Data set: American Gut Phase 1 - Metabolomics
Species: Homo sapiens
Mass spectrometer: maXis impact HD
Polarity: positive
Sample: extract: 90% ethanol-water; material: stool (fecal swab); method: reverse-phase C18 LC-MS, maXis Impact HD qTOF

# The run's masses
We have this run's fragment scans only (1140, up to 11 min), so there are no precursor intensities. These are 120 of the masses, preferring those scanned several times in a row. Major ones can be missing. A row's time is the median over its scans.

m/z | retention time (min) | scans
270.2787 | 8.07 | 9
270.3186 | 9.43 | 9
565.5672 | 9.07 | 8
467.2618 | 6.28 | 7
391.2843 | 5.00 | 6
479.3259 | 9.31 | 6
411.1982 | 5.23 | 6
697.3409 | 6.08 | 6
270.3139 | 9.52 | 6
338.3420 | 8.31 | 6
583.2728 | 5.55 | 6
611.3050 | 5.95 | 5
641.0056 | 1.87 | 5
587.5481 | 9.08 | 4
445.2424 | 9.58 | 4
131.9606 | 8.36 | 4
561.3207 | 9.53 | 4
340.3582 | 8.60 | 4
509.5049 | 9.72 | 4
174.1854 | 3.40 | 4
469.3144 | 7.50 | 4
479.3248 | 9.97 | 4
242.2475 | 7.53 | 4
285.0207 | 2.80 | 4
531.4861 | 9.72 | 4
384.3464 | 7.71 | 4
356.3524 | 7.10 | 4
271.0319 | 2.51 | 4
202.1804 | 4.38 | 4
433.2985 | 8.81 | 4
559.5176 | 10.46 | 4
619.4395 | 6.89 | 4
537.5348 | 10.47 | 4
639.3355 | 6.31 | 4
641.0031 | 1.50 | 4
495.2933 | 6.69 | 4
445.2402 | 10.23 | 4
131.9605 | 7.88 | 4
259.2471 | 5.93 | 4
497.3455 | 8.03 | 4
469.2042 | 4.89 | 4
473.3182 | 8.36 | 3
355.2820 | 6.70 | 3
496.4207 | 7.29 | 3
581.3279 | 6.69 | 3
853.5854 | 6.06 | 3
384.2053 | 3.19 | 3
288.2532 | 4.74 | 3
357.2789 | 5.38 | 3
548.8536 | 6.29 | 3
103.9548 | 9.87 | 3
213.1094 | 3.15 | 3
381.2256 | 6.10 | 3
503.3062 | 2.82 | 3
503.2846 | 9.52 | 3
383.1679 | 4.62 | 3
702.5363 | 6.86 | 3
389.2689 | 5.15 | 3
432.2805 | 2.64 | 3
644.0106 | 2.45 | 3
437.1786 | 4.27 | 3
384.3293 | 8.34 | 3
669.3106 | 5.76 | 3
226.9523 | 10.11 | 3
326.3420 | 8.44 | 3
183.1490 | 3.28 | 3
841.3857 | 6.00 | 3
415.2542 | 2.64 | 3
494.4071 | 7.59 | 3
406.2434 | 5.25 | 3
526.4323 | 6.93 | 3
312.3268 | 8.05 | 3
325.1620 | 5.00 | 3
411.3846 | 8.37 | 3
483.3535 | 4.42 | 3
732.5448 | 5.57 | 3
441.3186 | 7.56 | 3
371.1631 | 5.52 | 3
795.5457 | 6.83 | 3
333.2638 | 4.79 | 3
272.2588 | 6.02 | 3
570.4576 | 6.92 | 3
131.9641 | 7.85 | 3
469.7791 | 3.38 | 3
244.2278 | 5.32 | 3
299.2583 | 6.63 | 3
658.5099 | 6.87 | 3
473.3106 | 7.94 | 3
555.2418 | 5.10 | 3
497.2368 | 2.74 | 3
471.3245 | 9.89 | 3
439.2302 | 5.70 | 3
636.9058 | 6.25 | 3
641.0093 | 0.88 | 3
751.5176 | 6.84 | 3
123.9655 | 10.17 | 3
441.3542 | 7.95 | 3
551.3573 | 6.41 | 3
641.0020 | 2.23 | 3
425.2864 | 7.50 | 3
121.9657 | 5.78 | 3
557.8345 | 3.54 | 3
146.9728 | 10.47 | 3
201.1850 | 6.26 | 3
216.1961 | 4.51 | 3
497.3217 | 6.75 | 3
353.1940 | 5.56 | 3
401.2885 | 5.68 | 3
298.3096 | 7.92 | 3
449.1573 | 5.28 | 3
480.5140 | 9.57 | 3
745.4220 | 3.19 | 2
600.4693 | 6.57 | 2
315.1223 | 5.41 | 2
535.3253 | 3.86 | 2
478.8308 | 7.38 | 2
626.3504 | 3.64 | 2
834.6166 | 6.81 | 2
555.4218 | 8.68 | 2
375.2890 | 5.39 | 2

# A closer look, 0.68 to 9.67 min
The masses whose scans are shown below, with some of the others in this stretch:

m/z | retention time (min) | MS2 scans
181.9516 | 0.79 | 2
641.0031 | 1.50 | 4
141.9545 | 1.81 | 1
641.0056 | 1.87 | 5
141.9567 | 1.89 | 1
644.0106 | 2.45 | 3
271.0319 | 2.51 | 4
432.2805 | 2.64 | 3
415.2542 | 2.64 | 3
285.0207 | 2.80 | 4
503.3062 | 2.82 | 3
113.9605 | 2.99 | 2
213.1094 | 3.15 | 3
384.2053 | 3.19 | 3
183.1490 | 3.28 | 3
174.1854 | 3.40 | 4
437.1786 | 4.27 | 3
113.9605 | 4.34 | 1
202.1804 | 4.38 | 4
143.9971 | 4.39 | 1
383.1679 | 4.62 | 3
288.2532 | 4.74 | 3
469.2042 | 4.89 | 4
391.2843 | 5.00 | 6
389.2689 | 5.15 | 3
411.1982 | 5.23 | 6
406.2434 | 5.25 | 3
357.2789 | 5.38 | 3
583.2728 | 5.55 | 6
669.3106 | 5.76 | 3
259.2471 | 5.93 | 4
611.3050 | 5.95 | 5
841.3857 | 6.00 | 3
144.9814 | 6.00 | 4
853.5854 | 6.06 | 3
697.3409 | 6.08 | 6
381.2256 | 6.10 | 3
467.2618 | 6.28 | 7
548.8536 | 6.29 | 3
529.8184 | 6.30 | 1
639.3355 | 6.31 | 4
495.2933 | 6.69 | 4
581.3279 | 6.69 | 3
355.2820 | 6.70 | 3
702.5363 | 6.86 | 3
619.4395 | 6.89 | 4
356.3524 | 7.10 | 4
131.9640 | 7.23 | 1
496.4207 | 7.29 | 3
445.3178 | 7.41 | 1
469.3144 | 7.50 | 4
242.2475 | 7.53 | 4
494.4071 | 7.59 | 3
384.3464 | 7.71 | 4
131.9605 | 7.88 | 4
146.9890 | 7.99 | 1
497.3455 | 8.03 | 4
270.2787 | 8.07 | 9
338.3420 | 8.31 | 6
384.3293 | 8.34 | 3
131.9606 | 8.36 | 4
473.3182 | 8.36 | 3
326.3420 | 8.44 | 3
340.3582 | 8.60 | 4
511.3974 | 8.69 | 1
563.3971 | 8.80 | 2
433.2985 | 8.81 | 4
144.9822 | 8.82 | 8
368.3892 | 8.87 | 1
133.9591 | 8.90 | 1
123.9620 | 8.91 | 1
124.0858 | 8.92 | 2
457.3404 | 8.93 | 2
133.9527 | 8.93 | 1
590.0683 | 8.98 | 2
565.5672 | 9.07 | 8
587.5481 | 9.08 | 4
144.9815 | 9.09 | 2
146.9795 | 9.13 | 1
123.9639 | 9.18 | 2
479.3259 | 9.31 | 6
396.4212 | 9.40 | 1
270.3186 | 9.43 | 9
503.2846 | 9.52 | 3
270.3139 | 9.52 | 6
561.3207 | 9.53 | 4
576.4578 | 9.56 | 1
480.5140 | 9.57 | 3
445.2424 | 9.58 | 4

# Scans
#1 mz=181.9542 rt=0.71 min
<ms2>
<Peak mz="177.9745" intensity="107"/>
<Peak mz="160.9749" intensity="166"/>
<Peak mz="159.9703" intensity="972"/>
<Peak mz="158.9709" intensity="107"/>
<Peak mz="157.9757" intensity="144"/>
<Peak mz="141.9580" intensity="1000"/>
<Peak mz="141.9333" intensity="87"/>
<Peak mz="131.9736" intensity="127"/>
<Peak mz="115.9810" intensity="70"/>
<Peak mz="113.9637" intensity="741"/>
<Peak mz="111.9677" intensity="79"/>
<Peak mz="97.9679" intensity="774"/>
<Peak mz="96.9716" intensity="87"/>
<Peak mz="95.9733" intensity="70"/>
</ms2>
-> Likely inorganic or metal-containing ion.

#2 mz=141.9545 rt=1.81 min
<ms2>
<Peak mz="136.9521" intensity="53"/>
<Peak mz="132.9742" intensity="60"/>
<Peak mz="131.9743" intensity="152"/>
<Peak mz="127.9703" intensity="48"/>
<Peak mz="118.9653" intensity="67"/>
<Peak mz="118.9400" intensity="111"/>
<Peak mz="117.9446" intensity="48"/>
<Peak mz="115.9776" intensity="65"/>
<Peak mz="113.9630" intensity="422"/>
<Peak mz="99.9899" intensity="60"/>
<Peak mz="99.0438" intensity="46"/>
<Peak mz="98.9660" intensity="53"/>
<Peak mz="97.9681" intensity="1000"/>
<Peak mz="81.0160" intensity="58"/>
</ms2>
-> Likely inorganic or metal-containing ion.

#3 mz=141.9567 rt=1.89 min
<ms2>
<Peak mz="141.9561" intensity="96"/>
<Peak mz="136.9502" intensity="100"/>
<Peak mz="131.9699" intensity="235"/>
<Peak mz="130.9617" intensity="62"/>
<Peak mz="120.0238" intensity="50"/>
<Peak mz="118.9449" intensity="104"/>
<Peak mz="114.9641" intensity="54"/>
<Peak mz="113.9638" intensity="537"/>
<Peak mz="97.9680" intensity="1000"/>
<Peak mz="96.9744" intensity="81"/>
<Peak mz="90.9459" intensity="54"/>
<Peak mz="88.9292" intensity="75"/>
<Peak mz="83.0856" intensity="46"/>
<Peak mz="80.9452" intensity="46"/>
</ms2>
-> Likely inorganic or metal-containing ion.

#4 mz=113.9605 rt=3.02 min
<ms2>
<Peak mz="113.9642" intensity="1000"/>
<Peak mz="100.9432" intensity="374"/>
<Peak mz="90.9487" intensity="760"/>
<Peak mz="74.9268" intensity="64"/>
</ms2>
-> Likely inorganic or metal-containing ion.

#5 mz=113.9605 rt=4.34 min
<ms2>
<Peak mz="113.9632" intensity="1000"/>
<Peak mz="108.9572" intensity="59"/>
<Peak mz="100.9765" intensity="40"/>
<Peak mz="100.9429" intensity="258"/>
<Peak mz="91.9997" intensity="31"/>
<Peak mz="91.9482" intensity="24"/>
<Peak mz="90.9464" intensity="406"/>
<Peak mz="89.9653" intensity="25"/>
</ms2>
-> Likely inorganic or metal-containing ion.

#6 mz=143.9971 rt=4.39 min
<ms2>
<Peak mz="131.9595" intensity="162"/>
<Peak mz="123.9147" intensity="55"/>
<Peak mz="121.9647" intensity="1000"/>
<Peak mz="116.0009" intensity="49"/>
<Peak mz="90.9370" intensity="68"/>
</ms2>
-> Likely inorganic or metal-containing ion.

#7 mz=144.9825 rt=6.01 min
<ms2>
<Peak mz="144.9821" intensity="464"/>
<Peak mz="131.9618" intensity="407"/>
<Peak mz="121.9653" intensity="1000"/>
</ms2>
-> Likely inorganic or metal-containing ion.

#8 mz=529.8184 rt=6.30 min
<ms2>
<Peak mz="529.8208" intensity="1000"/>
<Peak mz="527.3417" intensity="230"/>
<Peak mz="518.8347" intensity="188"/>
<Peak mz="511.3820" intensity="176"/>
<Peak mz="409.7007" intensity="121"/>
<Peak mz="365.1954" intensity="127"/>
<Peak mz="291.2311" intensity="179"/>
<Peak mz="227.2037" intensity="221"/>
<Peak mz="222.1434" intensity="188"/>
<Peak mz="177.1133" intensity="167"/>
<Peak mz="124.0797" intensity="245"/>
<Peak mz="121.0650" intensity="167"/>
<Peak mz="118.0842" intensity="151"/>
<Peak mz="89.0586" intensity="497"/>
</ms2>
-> Low-mass fragments fit 121.0650 C8H9O+, 89.0586 C4H9O2+. Formula: undetermined. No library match.

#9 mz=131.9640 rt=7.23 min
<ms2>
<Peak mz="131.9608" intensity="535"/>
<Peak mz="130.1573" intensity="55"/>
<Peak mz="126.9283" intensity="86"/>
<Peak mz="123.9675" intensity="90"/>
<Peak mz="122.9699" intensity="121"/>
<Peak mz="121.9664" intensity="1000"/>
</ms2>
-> Likely inorganic or metal-containing ion.

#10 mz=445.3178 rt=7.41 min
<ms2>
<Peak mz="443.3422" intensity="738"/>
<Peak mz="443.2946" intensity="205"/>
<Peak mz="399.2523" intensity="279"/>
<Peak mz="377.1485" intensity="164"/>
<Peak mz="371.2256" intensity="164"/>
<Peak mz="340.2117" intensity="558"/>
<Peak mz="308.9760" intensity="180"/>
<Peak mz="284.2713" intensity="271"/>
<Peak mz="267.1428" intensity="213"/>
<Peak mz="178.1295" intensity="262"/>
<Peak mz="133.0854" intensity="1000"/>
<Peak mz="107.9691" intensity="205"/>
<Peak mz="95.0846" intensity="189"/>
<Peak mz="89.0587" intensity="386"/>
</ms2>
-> Low-mass fragments fit 95.0846 C7H11+, 89.0587 C4H9O2+. Formula: undetermined. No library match.

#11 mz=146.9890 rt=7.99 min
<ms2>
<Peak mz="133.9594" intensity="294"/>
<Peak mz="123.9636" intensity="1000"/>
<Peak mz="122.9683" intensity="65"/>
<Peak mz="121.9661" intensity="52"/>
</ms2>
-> Likely inorganic or metal-containing ion.

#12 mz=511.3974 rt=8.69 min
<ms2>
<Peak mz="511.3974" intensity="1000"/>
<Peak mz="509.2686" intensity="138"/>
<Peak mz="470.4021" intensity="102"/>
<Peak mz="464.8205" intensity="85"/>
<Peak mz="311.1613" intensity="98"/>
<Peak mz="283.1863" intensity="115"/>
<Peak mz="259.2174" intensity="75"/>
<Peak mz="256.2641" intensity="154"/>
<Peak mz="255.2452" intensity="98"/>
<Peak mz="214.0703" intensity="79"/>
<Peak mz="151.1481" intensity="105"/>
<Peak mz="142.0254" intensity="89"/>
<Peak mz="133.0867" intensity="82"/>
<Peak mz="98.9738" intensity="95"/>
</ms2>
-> Best ion formula, uncertain: C28H56NaO6+. This scan alone may not settle the call.

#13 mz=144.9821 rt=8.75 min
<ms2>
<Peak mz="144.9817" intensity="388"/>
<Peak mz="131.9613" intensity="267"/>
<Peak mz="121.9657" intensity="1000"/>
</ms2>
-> Likely inorganic or metal-containing ion.

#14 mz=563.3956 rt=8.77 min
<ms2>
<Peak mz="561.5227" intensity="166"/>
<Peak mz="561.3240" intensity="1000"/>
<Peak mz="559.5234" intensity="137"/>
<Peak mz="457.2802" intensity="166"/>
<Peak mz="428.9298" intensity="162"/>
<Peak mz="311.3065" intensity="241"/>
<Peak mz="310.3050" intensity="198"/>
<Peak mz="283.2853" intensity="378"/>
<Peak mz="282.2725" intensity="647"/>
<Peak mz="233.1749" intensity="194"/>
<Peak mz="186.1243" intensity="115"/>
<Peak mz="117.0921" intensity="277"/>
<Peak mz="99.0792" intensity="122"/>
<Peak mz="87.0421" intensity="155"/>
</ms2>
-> Best ion formula, uncertain: C33H55O7+. This scan alone may not settle the call. Some main peaks are unassigned, so the spectrum may be mixed.

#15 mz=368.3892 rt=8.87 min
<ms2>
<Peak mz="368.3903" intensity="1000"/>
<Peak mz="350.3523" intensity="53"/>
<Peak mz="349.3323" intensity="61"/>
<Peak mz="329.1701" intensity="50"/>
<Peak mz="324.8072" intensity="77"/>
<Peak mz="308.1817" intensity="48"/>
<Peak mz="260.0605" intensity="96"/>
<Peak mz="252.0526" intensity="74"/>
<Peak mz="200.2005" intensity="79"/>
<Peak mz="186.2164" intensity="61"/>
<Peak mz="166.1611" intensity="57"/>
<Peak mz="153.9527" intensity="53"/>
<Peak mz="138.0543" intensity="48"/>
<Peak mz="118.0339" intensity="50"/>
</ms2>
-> Best ion formula, uncertain: C24H50NO+. This scan alone may not settle the call.

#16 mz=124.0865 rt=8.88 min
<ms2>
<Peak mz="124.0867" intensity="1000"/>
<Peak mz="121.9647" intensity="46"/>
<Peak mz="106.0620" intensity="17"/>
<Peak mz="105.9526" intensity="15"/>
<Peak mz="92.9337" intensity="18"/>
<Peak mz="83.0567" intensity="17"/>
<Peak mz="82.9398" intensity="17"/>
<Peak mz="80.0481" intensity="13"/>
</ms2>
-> Best ion formula, uncertain: C6H10N3+. This scan alone may not settle the call.

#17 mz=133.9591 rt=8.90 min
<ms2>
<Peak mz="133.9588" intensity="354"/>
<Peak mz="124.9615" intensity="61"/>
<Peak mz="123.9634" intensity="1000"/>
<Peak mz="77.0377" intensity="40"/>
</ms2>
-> Likely inorganic or metal-containing ion.

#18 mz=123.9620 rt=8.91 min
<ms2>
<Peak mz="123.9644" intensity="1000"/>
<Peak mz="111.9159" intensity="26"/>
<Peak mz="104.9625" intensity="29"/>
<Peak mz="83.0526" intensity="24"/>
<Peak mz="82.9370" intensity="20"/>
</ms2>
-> Likely inorganic or metal-containing ion.

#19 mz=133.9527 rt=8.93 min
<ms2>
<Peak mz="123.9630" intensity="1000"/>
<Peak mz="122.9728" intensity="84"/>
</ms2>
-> Likely inorganic or metal-containing ion.

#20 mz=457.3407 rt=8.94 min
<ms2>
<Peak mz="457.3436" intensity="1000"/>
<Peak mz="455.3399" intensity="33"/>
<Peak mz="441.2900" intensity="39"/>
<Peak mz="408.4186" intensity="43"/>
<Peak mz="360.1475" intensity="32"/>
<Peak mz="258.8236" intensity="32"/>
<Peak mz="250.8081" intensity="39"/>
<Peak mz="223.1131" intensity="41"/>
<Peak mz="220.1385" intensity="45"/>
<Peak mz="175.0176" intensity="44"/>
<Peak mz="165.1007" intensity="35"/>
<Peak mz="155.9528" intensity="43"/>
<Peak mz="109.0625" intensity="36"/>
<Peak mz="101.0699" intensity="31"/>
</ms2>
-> Best ion formula, uncertain: C28H45N2O3+. This scan alone may not settle the call.

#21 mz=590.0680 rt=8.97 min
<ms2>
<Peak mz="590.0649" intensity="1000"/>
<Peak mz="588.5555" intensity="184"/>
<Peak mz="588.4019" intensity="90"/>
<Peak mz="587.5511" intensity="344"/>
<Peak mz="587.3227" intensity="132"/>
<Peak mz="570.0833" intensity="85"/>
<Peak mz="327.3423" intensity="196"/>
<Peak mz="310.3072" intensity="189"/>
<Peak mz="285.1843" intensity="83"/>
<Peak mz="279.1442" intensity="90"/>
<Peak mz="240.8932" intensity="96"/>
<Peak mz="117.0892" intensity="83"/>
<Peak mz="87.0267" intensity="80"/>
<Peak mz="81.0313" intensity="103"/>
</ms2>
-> Likely inorganic or metal-containing ion. This scan alone may not settle the call.

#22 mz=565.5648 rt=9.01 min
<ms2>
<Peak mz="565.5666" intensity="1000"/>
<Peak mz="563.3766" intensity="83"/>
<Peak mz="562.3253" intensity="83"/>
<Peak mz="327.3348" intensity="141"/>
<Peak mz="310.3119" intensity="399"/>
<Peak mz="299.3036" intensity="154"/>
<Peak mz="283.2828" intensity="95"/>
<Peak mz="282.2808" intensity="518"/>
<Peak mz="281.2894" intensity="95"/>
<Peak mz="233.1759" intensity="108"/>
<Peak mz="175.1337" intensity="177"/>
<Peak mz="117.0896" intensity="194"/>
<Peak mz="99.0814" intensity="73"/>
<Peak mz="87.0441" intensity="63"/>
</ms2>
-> Best ion formula, uncertain: C36H73N2O2+. This scan alone may not settle the call.

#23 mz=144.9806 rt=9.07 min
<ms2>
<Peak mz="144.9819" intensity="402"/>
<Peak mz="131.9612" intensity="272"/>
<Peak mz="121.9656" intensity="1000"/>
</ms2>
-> Likely inorganic or metal-containing ion.

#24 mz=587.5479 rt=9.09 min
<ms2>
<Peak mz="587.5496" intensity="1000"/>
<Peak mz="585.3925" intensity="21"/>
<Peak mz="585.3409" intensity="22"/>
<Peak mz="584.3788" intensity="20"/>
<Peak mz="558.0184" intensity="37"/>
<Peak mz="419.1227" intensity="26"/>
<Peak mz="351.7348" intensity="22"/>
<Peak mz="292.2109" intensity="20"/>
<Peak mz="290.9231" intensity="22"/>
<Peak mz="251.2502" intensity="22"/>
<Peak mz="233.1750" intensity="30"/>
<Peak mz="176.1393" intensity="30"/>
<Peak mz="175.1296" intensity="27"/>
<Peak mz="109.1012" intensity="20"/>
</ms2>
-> Best ion formula, uncertain: C36H72N2NaO2+. Another ion of the same compound would help confirm this.

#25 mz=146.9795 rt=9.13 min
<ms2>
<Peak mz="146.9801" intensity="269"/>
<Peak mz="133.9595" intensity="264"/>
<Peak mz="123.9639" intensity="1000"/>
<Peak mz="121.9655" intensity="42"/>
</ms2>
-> Likely inorganic or metal-containing ion.

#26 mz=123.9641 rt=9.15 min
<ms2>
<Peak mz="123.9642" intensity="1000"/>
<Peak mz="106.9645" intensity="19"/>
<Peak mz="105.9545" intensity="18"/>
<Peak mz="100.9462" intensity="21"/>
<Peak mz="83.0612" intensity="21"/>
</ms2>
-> Likely inorganic or metal-containing ion.

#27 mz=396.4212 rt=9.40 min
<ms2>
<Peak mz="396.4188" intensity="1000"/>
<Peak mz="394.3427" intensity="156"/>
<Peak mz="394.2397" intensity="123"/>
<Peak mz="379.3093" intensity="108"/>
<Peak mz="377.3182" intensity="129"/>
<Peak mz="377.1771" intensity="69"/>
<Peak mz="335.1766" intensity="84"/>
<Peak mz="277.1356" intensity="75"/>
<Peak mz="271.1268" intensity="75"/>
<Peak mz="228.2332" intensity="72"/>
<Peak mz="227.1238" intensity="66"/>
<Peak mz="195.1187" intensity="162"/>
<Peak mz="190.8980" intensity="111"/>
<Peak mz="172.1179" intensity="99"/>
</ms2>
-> Best ion formula, uncertain: C26H54NO+. This scan alone may not settle the call.

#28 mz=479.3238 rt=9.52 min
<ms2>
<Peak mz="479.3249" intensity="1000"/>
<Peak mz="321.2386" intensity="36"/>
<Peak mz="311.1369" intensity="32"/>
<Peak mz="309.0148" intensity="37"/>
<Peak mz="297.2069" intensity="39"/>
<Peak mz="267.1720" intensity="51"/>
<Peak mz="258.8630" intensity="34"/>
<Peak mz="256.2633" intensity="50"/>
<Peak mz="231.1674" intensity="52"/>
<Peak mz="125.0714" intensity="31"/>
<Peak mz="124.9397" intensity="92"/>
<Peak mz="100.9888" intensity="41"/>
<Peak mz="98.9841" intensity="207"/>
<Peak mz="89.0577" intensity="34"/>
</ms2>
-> Best ion formula, uncertain: C28H44N2NaO3+. Another ion of the same compound would help confirm this.

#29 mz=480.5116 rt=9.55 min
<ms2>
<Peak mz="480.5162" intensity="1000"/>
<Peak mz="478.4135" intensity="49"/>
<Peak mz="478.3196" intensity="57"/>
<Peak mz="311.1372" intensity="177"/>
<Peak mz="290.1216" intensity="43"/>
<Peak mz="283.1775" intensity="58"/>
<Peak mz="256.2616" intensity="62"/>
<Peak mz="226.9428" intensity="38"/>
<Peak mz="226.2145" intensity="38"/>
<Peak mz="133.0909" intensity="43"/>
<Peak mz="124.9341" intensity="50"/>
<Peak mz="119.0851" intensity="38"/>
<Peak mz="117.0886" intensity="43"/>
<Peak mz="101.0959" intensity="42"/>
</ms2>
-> Best ion formula, uncertain: C32H66NO+. This scan alone may not settle the call.

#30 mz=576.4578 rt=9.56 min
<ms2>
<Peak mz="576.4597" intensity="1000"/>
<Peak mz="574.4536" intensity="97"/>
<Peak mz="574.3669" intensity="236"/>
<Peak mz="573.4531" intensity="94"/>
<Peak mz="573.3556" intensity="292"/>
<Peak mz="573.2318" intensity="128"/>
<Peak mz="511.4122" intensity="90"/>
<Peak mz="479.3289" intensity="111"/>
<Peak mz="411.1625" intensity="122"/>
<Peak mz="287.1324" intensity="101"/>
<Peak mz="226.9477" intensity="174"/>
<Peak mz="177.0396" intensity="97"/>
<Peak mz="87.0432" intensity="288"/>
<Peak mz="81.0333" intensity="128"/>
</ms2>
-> Best ion formula, uncertain: C33H63NNaO5+. Another ion of the same compound would help confirm this.

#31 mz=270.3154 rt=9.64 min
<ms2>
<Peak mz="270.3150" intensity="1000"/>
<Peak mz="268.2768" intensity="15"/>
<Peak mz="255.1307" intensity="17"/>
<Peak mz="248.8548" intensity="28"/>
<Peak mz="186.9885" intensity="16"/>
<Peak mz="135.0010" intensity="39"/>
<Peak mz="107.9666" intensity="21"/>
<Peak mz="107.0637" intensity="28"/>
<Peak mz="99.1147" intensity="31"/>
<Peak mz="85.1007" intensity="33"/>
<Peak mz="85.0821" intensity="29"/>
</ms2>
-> The ion is C18H40N+.

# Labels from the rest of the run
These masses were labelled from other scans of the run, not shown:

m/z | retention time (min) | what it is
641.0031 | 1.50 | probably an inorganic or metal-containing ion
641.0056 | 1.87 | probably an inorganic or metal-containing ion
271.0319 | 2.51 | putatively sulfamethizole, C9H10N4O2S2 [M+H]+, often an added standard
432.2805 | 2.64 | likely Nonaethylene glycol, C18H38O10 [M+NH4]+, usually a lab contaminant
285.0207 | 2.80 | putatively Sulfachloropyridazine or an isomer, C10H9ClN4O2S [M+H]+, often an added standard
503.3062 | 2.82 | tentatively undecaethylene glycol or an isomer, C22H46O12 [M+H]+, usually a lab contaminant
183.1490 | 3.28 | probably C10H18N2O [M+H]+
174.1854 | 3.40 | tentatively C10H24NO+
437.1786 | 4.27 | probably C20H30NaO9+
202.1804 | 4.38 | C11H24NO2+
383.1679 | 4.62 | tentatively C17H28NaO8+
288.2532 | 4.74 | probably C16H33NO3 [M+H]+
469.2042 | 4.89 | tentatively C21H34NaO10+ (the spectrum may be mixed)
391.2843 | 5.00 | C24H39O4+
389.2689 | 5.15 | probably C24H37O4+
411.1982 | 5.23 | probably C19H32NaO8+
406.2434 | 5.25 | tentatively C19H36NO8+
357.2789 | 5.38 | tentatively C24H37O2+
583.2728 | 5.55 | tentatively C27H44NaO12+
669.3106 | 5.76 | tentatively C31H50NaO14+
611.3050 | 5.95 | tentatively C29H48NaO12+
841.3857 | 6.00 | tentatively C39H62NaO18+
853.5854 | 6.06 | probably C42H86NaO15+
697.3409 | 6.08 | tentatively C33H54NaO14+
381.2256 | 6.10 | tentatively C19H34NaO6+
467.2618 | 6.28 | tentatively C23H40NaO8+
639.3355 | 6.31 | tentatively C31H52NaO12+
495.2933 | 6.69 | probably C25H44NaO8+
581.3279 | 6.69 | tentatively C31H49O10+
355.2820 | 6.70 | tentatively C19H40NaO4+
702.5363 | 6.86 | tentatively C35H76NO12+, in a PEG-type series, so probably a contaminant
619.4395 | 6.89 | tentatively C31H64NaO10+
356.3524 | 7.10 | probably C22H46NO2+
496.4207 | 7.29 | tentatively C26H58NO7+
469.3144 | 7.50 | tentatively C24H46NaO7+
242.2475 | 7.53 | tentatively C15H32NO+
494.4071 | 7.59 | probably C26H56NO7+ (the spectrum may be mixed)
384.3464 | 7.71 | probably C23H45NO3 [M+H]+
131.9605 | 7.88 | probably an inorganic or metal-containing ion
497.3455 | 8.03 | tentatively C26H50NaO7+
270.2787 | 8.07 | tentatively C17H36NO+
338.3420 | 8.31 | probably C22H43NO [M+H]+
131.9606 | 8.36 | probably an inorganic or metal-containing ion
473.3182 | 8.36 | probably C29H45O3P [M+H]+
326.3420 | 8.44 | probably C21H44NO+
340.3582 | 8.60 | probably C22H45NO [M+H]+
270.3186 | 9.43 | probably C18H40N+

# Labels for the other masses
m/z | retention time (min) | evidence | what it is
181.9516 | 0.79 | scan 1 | probably an inorganic or metal-containing ion
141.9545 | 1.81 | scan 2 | probably an inorganic or metal-containing ion
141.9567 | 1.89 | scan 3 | probably an inorganic or metal-containing ion
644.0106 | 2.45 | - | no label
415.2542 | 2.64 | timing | probably [M+H]+ of the molecule that gives 432.2805 (likely Nonaethylene glycol), usually a lab contaminant
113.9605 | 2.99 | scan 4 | probably an inorganic or metal-containing ion
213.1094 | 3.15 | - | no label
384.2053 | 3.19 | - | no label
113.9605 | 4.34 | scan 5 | probably an inorganic or metal-containing ion
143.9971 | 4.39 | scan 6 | probably an inorganic or metal-containing ion
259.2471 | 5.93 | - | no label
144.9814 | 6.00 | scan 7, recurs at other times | probably an inorganic or metal-containing ion (perhaps background, or a peak's tail)
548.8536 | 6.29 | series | likely a PEG-type polymer or detergent, one of a series 44.026 Da apart in neutral mass
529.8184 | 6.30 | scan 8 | no label
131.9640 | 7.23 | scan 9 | probably an inorganic or metal-containing ion
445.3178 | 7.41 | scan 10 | no label
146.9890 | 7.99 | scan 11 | probably an inorganic or metal-containing ion
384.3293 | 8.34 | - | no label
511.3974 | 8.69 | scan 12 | tentatively C28H56NaO6+
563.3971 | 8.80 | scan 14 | tentatively C33H55O7+ (the spectrum may be mixed)
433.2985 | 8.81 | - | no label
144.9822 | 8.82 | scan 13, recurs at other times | probably an inorganic or metal-containing ion (perhaps background, or a peak's tail)
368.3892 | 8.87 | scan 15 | tentatively C24H50NO+
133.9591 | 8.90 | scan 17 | probably an inorganic or metal-containing ion
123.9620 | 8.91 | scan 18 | probably an inorganic or metal-containing ion
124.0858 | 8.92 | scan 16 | tentatively C6H10N3+
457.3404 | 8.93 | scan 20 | tentatively C28H45N2O3+
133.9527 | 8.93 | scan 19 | probably an inorganic or metal-containing ion
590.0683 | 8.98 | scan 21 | probably an inorganic or metal-containing ion
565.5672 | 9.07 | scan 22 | tentatively C36H73N2O2+
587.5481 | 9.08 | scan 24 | tentatively C36H72N2NaO2+
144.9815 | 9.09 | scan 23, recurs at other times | probably an inorganic or metal-containing ion (perhaps background, or a peak's tail)
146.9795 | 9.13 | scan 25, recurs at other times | probably an inorganic or metal-containing ion (perhaps background, or a peak's tail)
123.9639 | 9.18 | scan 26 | probably an inorganic or metal-containing ion
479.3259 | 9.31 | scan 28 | tentatively C28H44N2NaO3+
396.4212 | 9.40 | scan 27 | tentatively C26H54NO+
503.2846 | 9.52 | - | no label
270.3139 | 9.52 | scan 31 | probably C18H40N+
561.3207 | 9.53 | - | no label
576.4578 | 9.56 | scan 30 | tentatively C33H63NNaO5+
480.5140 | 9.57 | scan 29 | tentatively C32H66NO+
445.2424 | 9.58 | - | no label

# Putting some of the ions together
- At 2.64 min, 2 masses probably come from one molecule, likely Nonaethylene glycol (C18H38O10), usually a lab contaminant: 432.2805 [M+NH4]+ and 415.2542 [M+H]+.